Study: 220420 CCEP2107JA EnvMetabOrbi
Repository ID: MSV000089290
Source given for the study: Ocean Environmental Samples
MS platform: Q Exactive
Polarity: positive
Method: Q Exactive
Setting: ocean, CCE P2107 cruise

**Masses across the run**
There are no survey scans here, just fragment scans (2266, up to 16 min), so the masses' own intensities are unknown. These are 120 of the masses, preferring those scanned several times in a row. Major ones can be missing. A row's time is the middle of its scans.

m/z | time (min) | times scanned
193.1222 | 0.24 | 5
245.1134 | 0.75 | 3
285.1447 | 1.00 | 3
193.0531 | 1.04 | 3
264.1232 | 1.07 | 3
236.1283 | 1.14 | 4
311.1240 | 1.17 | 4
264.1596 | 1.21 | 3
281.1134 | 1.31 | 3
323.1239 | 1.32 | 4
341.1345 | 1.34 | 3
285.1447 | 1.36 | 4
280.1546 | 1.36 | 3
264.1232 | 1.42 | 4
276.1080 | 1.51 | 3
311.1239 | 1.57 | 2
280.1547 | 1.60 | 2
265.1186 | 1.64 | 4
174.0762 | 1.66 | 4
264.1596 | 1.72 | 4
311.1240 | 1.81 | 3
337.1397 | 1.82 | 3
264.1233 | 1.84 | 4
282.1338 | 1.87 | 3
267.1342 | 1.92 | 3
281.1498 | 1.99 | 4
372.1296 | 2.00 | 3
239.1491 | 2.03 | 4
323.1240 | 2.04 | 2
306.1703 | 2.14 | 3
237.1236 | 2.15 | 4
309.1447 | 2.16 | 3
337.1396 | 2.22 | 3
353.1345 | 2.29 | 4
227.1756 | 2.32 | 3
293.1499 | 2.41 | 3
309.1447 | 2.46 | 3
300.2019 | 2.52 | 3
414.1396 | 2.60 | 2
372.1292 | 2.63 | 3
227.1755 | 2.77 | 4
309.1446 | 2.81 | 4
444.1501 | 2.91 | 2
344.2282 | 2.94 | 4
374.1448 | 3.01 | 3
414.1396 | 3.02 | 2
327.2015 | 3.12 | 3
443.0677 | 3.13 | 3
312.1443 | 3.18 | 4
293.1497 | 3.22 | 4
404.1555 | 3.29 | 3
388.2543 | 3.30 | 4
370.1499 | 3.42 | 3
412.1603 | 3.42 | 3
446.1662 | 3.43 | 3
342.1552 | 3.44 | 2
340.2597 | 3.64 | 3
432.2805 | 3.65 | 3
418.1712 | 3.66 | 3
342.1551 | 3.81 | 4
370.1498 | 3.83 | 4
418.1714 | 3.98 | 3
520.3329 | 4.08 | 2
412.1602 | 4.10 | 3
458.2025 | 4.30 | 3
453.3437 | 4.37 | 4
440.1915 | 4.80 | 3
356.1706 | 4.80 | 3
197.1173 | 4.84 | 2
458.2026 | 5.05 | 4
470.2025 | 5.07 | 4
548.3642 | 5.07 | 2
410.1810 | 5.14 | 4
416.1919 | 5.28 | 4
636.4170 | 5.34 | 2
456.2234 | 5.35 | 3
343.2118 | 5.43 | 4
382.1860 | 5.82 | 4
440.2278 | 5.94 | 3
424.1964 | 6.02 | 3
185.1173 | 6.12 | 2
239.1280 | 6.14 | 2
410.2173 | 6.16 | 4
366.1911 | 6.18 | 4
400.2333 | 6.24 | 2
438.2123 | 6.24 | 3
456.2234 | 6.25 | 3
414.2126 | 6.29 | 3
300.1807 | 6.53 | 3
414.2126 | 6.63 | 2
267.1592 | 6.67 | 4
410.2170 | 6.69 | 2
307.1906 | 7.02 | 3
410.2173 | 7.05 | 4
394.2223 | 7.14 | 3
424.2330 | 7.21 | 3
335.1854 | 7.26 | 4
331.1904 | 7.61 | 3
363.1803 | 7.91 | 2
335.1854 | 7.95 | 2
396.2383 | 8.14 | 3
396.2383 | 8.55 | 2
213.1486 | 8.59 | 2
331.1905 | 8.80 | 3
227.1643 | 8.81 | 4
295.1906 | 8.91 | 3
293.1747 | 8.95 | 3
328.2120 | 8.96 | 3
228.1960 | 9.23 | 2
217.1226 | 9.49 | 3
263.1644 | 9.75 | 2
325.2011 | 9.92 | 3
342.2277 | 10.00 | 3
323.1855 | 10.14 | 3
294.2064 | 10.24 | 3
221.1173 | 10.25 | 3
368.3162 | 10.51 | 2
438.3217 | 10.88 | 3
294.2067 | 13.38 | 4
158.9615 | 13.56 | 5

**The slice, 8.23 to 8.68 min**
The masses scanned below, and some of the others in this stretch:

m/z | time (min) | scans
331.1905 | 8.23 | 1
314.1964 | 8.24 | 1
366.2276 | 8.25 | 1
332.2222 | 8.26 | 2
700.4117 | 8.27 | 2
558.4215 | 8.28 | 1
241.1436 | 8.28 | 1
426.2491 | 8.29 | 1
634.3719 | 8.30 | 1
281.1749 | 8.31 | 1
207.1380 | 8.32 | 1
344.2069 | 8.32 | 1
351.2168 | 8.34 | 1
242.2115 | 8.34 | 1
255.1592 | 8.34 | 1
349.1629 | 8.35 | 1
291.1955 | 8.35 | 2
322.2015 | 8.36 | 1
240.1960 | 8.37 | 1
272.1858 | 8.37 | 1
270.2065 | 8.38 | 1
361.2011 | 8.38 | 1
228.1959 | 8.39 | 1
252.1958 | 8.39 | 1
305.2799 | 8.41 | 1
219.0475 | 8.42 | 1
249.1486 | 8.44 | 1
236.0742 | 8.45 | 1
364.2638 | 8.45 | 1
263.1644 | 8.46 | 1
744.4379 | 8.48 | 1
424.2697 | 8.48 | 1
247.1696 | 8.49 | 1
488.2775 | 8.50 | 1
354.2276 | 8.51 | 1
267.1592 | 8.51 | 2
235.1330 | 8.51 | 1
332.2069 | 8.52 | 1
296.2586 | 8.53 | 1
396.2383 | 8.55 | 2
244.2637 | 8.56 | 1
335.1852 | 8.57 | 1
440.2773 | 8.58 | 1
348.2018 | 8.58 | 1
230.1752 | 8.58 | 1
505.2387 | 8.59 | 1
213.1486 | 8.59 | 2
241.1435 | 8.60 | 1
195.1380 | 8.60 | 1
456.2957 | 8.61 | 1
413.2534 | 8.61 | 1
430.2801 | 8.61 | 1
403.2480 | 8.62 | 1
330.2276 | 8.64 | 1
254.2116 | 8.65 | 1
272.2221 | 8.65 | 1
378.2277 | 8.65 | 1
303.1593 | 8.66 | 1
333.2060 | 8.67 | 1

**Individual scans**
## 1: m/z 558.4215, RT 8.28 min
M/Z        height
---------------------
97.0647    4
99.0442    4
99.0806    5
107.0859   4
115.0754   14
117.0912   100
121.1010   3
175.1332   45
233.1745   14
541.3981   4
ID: [M+NH4]+ of C27H56O10; best candidate, uncertain: PPG (9), CC(O)COC(C)COC(C)COC(C)COC(C)COC(C)COC(C)COC(C)COC(C)CO. Class: Organooxygen compounds.
Candidates for C27H56O10 [M+NH4]+, with the chance of each: PPG (9), CC(O)COC(C)COC(C)COC(C)COC(C)COC(C)COC(C)COC(C)COC(C)CO (0.65) | none of these (0.35)
Peaks: m/z 97.0647 C6H9O+ | m/z 99.0442 C5H7O2+ | m/z 99.0806 C6H11O+ | m/z 107.0859 C8H11+ | m/z 115.0754 C6H11O2+ | m/z 117.0912 C6H13O2+ | m/z 175.1332 C9H19O3+ | m/z 233.1745 C12H25O4+

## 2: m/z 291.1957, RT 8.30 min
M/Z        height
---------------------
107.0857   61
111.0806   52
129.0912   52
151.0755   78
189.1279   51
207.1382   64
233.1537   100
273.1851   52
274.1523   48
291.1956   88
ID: Composition C18H27O3+; not identified further.
Peaks: m/z 107.0857 C8H11+ | m/z 111.0806 C7H11O+ | m/z 129.0912 C7H13O2+ | m/z 151.0755 C9H11O2+ | m/z 189.1279 C13H17O+ | m/z 207.1382 C13H19O2+ (loss of C5H8O) | m/z 233.1537 C15H21O2+ (loss of C3H6O) | m/z 273.1851 C18H25O2+ (loss of H2O) | m/z 291.1956 C18H27O3+ precursor

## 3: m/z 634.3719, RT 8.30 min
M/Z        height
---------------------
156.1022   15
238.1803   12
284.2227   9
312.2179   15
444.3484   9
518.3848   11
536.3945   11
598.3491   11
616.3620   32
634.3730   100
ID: Neutral losses: H2O to 616.3620, H3PO4 to 536.3945. By mass alone: 156.1022 C8H14NO2+.

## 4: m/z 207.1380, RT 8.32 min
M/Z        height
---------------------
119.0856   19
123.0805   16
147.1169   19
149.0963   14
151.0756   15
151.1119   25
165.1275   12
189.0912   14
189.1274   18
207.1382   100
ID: Composition C13H19O2+; not identified further.
Peaks: m/z 119.0856 C9H11+ (loss of C4H8O2) | m/z 123.0805 C8H11O+ (loss of C5H8O) | m/z 147.1169 C11H15+ (loss of C2H4O2) | m/z 149.0963 C10H13O+ (loss of C3H6O) | m/z 151.0756 C9H11O2+ (loss of C4H8) | m/z 151.1119 C10H15O+ (loss of C3H4O) | m/z 165.1275 C11H17O+ (loss of C2H2O) | m/z 189.1274 C13H17O+ (loss of H2O) | m/z 207.1382 C13H19O2+ precursor

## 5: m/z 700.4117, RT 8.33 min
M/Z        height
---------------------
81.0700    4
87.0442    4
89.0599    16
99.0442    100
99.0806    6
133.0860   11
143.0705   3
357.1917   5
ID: C32H62NO15+; most likely C32H58O15 as [M+NH4]+. No structure assigned.
Peaks: m/z 89.0599 C4H9O2+ | m/z 99.0442 C5H7O2+ | m/z 99.0806 C6H11O+ | m/z 133.0860 C6H13O3+ | m/z 357.1917 C18H29O7+

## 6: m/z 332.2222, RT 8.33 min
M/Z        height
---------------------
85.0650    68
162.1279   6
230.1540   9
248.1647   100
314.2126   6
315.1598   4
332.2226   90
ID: Composition C20H30NO3+; not identified further.
Peaks: m/z 85.0650 C5H9O+ | m/z 162.1279 C11H16N+ | m/z 230.1540 C15H20NO+ | m/z 248.1647 C15H22NO2+ (loss of C5H8O) | m/z 314.2126 C20H28NO2+ (loss of H2O) | m/z 332.2226 C20H30NO3+ precursor

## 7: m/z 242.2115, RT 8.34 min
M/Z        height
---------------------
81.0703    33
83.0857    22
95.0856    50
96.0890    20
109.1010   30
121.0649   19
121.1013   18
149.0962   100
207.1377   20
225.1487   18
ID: Composition C14H28NO2+; not identified further.
Peaks: m/z 81.0703 C6H9+ | m/z 83.0857 C6H11+ | m/z 95.0856 C7H11+ | m/z 109.1010 C8H13+ | m/z 121.0649 C8H9O+ | m/z 121.1013 C9H13+

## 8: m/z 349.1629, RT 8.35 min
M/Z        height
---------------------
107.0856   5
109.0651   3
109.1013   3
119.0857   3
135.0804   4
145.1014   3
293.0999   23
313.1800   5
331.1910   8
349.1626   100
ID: Composition C17H26NaO6+; not identified further. This ion alone may not settle the call.
Peaks: m/z 107.0856 C8H11+ | m/z 109.0651 C7H9O+ | m/z 109.1013 C8H13+ | m/z 119.0857 C9H11+ | m/z 135.0804 C9H11O+ | m/z 145.1014 C11H13+ | m/z 293.0999 C13H18NaO6+ (loss of C4H8) | m/z 349.1626 C17H26NaO6+ precursor

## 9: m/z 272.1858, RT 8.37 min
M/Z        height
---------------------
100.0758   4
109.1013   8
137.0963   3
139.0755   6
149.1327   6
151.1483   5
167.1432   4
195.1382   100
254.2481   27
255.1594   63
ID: Composition C14H26NO4+; not identified further.
Peaks: m/z 109.1013 C8H13+ | m/z 139.0755 C8H11O2+ | m/z 149.1327 C11H17+ | m/z 151.1483 C11H19+ | m/z 167.1432 C11H19O+ | m/z 195.1382 C12H19O2+ (loss of C2H7NO2) | m/z 255.1594 C14H23O4+ (loss of NH3)

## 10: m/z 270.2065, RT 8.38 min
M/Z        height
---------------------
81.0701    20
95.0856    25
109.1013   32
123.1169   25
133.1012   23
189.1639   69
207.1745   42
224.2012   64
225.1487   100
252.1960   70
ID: Composition C15H28NO3+; not identified further.
Peaks: m/z 81.0701 C6H9+ | m/z 95.0856 C7H11+ | m/z 109.1013 C8H13+ | m/z 123.1169 C9H15+ | m/z 133.1012 C10H13+ | m/z 189.1639 C14H21+ | m/z 207.1745 C14H23O+ (loss of CH5NO2) | m/z 224.2012 C14H26NO+ (loss of CH2O2) | m/z 225.1487 C13H21O3+ (loss of C2H7N) | m/z 252.1960 C15H26NO2+ (loss of H2O)

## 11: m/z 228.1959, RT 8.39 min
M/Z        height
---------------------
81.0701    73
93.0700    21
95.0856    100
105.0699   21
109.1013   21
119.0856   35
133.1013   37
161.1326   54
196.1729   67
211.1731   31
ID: By mass alone: 109.1013 C8H13+, 95.0856 C7H11+, 81.0701 C6H9+.

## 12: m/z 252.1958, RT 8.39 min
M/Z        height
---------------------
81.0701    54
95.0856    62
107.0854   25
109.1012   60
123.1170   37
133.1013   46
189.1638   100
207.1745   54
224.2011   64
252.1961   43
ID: Composition C15H26NO2+; not identified further.
Peaks: m/z 81.0701 C6H9+ | m/z 95.0856 C7H11+ | m/z 107.0854 C8H11+ | m/z 109.1012 C8H13+ | m/z 123.1170 C9H15+ | m/z 133.1013 C10H13+ | m/z 189.1638 C14H21+ (loss of CH5NO2) | m/z 207.1745 C14H23O+ (loss of CH3NO) | m/z 224.2011 C14H26NO+ (loss of CO) | m/z 252.1961 C15H26NO2+ precursor

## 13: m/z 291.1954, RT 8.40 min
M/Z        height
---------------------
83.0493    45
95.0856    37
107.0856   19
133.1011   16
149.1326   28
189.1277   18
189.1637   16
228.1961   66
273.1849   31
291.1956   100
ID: Composition C18H27O3+; not identified further.
Peaks: m/z 83.0493 C5H7O+ | m/z 95.0856 C7H11+ | m/z 107.0856 C8H11+ | m/z 133.1011 C10H13+ | m/z 149.1326 C11H17+ | m/z 189.1277 C13H17O+ | m/z 189.1637 C14H21+ | m/z 273.1849 C18H25O2+ (loss of H2O) | m/z 291.1956 C18H27O3+ precursor

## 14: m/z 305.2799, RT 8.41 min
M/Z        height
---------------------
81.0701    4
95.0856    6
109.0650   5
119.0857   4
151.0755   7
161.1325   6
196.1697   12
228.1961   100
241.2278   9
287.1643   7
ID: By mass alone: 95.0856 C7H11+. Tentative formulas, best first: C16H37N2O3+ 0.20.

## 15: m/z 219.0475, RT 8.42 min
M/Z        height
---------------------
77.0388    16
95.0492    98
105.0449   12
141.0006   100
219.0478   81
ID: Likely Diphenylsulfone, O=S(=O)(c1ccccc1)c1ccccc1 (C12H10O2S, [M+H]+). Class: Benzene and substituted derivatives.
Candidates for C12H10O2S [M+H]+, with the chance of each: Diphenylsulfone, O=S(=O)(c1ccccc1)c1ccccc1 (0.90) | none of these (0.10)
Peaks: m/z 77.0388 C6H5+ phenyl | m/z 95.0492 C6H7O+ | m/z 141.0006 C6H5O2S+ (piece *S(=O)(=O)c1ccccc1) | m/z 219.0478 C12H11O2S+ precursor

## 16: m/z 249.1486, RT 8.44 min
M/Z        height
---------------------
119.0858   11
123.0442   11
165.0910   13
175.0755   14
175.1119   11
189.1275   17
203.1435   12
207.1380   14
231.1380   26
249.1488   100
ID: Composition C15H21O3+; not identified further.
Peaks: m/z 119.0858 C9H11+ | m/z 123.0442 C7H7O2+ | m/z 165.0910 C10H13O2+ (loss of C5H8O) | m/z 175.0755 C11H11O2+ (loss of C4H10O) | m/z 175.1119 C12H15O+ (loss of C3H6O2) | m/z 189.1275 C13H17O+ (loss of C2H4O2) | m/z 203.1435 C14H19O+ (loss of CH2O2) | m/z 207.1380 C13H19O2+ (loss of C2H2O) | m/z 231.1380 C15H19O2+ (loss of H2O) | m/z 249.1488 C15H21O3+ precursor

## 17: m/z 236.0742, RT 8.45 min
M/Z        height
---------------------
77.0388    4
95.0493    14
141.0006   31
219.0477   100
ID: Comes out with scan 15, and together they fit one molecule, C12H10O2S, as [M+H]+ there and [M+NH4]+ here. C12H10O2S, seen as [M+NH4]+; assigned to Diphenylsulfone, O=S(=O)(c1ccccc1)c1ccccc1.
Candidates for C12H10O2S [M+NH4]+, with the chance of each: Diphenylsulfone, O=S(=O)(c1ccccc1)c1ccccc1 (0.95) | none of these (0.05)
Peaks: m/z 95.0493 C6H7O+ | m/z 141.0006 C6H5O2S+ (piece *S(=O)(=O)c1ccccc1) | m/z 219.0477 C12H11O2S+ (loss of NH3)

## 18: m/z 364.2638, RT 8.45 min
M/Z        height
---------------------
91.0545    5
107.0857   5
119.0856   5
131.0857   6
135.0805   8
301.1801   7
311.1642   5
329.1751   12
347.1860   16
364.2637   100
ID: By mass alone: 135.0805 C9H11O+, 131.0857 C10H11+, 119.0856 C9H11+, 107.0857 C8H11+, 91.0545 C7H7+.

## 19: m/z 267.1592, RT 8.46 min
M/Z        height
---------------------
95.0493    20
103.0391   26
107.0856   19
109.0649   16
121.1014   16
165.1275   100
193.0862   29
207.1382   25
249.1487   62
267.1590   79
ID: Composition C15H23O4+; not identified further.
Peaks: m/z 95.0493 C6H7O+ | m/z 103.0391 C4H7O3+ | m/z 107.0856 C8H11+ | m/z 109.0649 C7H9O+ | m/z 121.1014 C9H13+ | m/z 165.1275 C11H17O+ | m/z 193.0862 C11H13O3+ (loss of C4H10O) | m/z 207.1382 C13H19O2+ (loss of C2H4O2) | m/z 249.1487 C15H21O3+ (loss of H2O) | m/z 267.1590 C15H23O4+ precursor

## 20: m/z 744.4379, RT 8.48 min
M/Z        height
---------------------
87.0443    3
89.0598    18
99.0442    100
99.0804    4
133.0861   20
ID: C34H66NO16+; most likely C34H62O16 as [M+NH4]+. No structure assigned.
Peaks: m/z 89.0598 C4H9O2+ | m/z 99.0442 C5H7O2+ | m/z 133.0861 C6H13O3+

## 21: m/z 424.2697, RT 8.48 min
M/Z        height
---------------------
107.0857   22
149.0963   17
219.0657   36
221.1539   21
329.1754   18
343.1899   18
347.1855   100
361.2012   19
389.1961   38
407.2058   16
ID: C23H38NO6+; most likely C23H34O6 as [M+NH4]+. No structure assigned.
Peaks: m/z 107.0857 C8H11+ | m/z 149.0963 C10H13O+ | m/z 219.0657 C12H11O4+ | m/z 221.1539 C14H21O2+ | m/z 329.1754 C20H25O4+ | m/z 343.1899 C21H27O4+ | m/z 347.1855 C20H27O5+ | m/z 361.2012 C21H29O5+

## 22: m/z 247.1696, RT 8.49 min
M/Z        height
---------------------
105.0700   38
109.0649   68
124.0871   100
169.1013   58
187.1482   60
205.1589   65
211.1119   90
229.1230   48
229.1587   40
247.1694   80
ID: Composition C16H23O2+; not identified further.
Peaks: m/z 105.0700 C8H9+ | m/z 109.0649 C7H9O+ | m/z 169.1013 C13H13+ | m/z 187.1482 C14H19+ (loss of C2H4O2) | m/z 205.1589 C14H21O+ (loss of C2H2O) | m/z 229.1587 C16H21O+ (loss of H2O) | m/z 247.1694 C16H23O2+ precursor

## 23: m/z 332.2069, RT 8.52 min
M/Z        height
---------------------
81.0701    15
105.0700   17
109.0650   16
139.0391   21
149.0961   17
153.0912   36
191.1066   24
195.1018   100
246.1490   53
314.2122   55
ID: Ion formula probably C16H30NO6+. This scan alone may not settle the call.
Peaks: m/z 81.0701 C6H9+ | m/z 105.0700 C8H9+ | m/z 109.0650 C7H9O+ | m/z 139.0391 C7H7O3+ | m/z 149.0961 C10H13O+ | m/z 153.0912 C9H13O2+ | m/z 246.1490 C15H20NO2+

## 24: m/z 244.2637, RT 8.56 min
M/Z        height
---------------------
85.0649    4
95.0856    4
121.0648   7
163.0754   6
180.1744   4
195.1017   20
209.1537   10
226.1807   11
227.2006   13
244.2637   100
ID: Ion formula probably C15H34NO+. The call may need more than this one scan.

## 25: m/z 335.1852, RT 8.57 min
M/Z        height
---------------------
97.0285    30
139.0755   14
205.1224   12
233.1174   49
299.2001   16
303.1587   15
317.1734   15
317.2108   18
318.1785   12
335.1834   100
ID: Neutral losses: CH4O to 303.1587. By mass alone: 139.0755 C8H11O2+, 97.0285 C5H5O2+.

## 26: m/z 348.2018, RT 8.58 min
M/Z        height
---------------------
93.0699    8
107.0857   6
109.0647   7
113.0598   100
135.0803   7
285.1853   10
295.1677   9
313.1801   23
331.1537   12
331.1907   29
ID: Tentatively Tetraethylene glycol dimethacrylate, C=C(C)C(=O)OCCOCCOCCOCCOC(=O)C(=C)C or a related isomer (C16H26O7, [M+NH4]+).
Candidates for C16H26O7 [M+NH4]+, with the chance of each: Tetraethylene glycol dimethacrylate, C=C(C)C(=O)OCCOCCOCCOCCOC(=O)C(=C)C (0.34) | CC=CC(=O)OCCOCCOCCOCCOC(=O)C=CC (0.04) | none of these (0.62)
Peaks: m/z 93.0699 C7H9+ | m/z 107.0857 C8H11+ | m/z 109.0647 C7H9O+ | m/z 113.0598 C6H9O2+ | m/z 135.0803 C9H11O+

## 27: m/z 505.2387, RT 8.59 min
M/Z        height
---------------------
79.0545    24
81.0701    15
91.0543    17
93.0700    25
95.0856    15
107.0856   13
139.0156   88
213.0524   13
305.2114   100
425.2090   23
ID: By mass alone: 107.0856 C8H11+, 95.0856 C7H11+, 93.0700 C7H9+, 91.0543 C7H7+, 81.0701 C6H9+, 79.0545 C6H7+.

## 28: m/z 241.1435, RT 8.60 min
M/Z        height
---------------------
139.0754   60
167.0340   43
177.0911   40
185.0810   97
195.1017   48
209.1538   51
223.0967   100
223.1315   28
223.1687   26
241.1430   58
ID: C13H21O4+; most likely C13H20O4 as [M+H]+. No structure assigned.
Peaks: m/z 139.0754 C8H11O2+ | m/z 177.0911 C11H13O2+ | m/z 185.0810 C9H13O4+ (loss of C4H8) | m/z 195.1017 C11H15O3+ (loss of C2H6O) | m/z 241.1430 C13H21O4+ precursor

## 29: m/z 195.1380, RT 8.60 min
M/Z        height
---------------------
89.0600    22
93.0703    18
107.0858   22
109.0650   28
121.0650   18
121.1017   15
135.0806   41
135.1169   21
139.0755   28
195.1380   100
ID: Composition C12H19O2+; not identified further.
Peaks: m/z 93.0703 C7H9+ | m/z 107.0858 C8H11+ (loss of C4H8O2) | m/z 109.0650 C7H9O+ (loss of C5H10O) | m/z 121.0650 C8H9O+ (loss of C4H10O) | m/z 121.1017 C9H13+ (loss of C3H6O2) | m/z 135.0806 C9H11O+ (loss of C3H8O) | m/z 135.1169 C10H15+ (loss of C2H4O2) | m/z 139.0755 C8H11O2+ (loss of C4H8) | m/z 195.1380 C12H19O2+ precursor

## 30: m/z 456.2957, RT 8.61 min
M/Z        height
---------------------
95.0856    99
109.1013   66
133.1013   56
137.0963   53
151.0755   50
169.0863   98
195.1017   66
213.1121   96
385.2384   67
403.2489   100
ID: C24H42NO7+; most likely C24H38O7 as [M+NH4]+. No structure assigned.
Peaks: m/z 95.0856 C7H11+ | m/z 109.1013 C8H13+ | m/z 133.1013 C10H13+ | m/z 137.0963 C9H13O+ | m/z 151.0755 C9H11O2+ | m/z 169.0863 C9H13O3+ | m/z 195.1017 C11H15O3+ | m/z 213.1121 C11H17O4+ | m/z 385.2384 C24H33O4+ | m/z 403.2489 C24H35O5+ (loss of 2 H2O + NH3)

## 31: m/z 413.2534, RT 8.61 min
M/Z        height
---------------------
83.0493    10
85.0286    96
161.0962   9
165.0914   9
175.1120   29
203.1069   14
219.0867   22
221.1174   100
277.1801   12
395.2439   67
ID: Ion formula probably C22H37O7+.
Peaks: m/z 83.0493 C5H7O+ | m/z 85.0286 C4H5O2+ | m/z 161.0962 C11H13O+ | m/z 165.0914 C10H13O2+ | m/z 175.1120 C12H15O+ | m/z 203.1069 C13H15O2+ | m/z 219.0867 C9H15O6+ | m/z 221.1174 C13H17O3+ | m/z 277.1801 C17H25O3+ | m/z 395.2439 C22H35O6+ (loss of H2O)

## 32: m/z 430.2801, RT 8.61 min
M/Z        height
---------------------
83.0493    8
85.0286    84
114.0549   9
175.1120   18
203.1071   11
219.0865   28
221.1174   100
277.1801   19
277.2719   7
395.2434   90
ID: Composition C22H40NO7+; not identified further.
Peaks: m/z 83.0493 C5H7O+ | m/z 85.0286 C4H5O2+ | m/z 175.1120 C12H15O+ | m/z 203.1071 C13H15O2+ | m/z 219.0865 C9H15O6+ | m/z 221.1174 C13H17O3+ | m/z 395.2434 C22H35O6+ (loss of H2O + NH3)

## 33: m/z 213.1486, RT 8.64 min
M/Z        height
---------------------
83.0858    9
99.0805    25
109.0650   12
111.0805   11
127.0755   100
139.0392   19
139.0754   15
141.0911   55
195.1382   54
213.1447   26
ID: Composition C12H21O3+; not identified further.
Peaks: m/z 83.0858 C6H11+ | m/z 99.0805 C6H11O+ | m/z 109.0650 C7H9O+ | m/z 111.0805 C7H11O+ | m/z 127.0755 C7H11O2+ (loss of C5H10O) | m/z 139.0754 C8H11O2+ (loss of C4H10O) | m/z 141.0911 C8H13O2+ (loss of C4H8O) | m/z 195.1382 C12H19O2+ (loss of H2O)

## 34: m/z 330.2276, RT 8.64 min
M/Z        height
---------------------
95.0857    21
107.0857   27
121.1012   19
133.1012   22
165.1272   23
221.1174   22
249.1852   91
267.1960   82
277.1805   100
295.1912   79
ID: C17H32NO5+; most likely C17H28O5 as [M+NH4]+. No structure assigned.
Peaks: m/z 95.0857 C7H11+ | m/z 107.0857 C8H11+ | m/z 121.1012 C9H13+ | m/z 133.1012 C10H13+ | m/z 165.1272 C11H17O+ | m/z 249.1852 C16H25O2+ | m/z 267.1960 C16H27O3+ (loss of CH5NO2) | m/z 277.1805 C17H25O3+ (loss of 2 H2O + NH3) | m/z 295.1912 C17H27O4+ (loss of H2O + NH3)

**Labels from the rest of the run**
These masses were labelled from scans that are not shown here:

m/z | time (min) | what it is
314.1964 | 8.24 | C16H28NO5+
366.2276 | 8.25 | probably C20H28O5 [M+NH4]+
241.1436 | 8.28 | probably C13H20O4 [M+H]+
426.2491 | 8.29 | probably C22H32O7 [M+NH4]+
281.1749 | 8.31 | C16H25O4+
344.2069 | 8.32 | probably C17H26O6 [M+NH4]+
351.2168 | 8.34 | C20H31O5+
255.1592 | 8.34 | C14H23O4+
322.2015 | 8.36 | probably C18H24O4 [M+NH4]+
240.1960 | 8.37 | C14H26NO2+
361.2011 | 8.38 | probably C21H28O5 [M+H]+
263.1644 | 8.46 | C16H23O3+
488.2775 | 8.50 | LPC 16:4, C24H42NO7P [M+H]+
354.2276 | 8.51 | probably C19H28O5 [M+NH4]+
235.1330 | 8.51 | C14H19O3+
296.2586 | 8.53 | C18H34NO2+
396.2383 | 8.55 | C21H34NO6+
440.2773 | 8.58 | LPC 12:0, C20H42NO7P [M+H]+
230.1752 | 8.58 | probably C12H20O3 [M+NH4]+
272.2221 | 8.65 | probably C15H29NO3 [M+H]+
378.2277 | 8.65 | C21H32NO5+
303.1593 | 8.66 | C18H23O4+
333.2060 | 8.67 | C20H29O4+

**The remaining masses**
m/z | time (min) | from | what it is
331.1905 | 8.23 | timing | probably [M+H-H2O]+ of the molecule that gives 366.2276 (C20H28O5)
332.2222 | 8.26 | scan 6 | C20H30NO3+
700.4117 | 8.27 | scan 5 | probably C32H58O15 [M+NH4]+, in a PEG-type series, so probably a contaminant
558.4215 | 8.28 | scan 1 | tentatively PPG (9), C27H56O10 [M+NH4]+, usually a lab contaminant
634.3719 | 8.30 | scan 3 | unknown
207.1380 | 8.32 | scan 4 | C13H19O2+
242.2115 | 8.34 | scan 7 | C14H28NO2+
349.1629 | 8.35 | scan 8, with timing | probably [M+Na]+ of the molecule that gives 344.2069 (C17H26O6)
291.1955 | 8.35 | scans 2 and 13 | C18H27O3+
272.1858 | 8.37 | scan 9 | C14H26NO4+
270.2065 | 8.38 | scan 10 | C15H28NO3+
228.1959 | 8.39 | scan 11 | unknown
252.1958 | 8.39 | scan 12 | C15H26NO2+
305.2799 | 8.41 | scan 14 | unknown
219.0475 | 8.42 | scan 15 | likely Diphenylsulfone, C12H10O2S [M+H]+, usually a lab contaminant
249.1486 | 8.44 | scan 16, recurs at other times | C15H21O3+ (perhaps background, or a peak's tail)
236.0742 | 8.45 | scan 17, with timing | probably [M+NH4]+ of the molecule that gives 219.0475 (likely Diphenylsulfone), usually a lab contaminant
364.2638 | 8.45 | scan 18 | unknown
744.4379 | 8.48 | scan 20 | probably C34H62O16 [M+NH4]+, in a PEG-type series, so probably a contaminant
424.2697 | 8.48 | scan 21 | probably C23H34O6 [M+NH4]+
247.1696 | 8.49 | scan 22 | C16H23O2+
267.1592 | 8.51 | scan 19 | C15H23O4+
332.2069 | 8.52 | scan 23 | tentatively C16H30NO6+
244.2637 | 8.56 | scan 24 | tentatively C15H34NO+
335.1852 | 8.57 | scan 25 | unknown
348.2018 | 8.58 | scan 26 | tentatively Tetraethylene glycol dimethacrylate or an isomer, C16H26O7 [M+NH4]+, usually a lab contaminant
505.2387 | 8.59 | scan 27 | unknown
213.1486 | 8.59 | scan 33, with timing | probably [M+H]+ of the molecule that gives 230.1752 (C12H20O3)
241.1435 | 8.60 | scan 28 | probably C13H20O4 [M+H]+
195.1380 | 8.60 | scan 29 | C12H19O2+
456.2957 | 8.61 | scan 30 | probably C24H38O7 [M+NH4]+
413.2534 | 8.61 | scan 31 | tentatively C22H37O7+
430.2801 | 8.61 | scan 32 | C22H40NO7+
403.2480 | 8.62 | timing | probably [M+H-2H2O]+ of the molecule that gives 456.2957 (C24H38O7)
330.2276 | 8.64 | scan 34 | probably C17H28O5 [M+NH4]+
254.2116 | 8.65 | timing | probably [M+H-H2O]+ of the molecule that gives 272.2221 (C15H29NO3)

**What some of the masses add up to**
- At 8.25 min, 2 masses probably come from one molecule, C20H28O5: 366.2276 [M+NH4]+ and 331.1905 [M+H-H2O]+.
- At 8.32 min, 2 masses probably come from one molecule, C17H26O6: 344.2069 [M+NH4]+ and 349.1629 [M+Na]+.
- At 8.42 min, 2 masses probably come from one molecule, likely Diphenylsulfone (C12H10O2S), usually a lab contaminant: 219.0475 [M+H]+ and 236.0742 [M+NH4]+.
- At 8.58 min, 2 masses probably come from one molecule, C12H20O3: 230.1752 [M+NH4]+ and 213.1486 [M+H]+.
- At 8.61 min, 2 masses probably come from one molecule, C24H38O7: 456.2957 [M+NH4]+ and 403.2480 [M+H-2H2O]+.
- At 8.65 min, 2 masses probably come from one molecule, C15H29NO3: 272.2221 [M+H]+ and 254.2116 [M+H-H2O]+.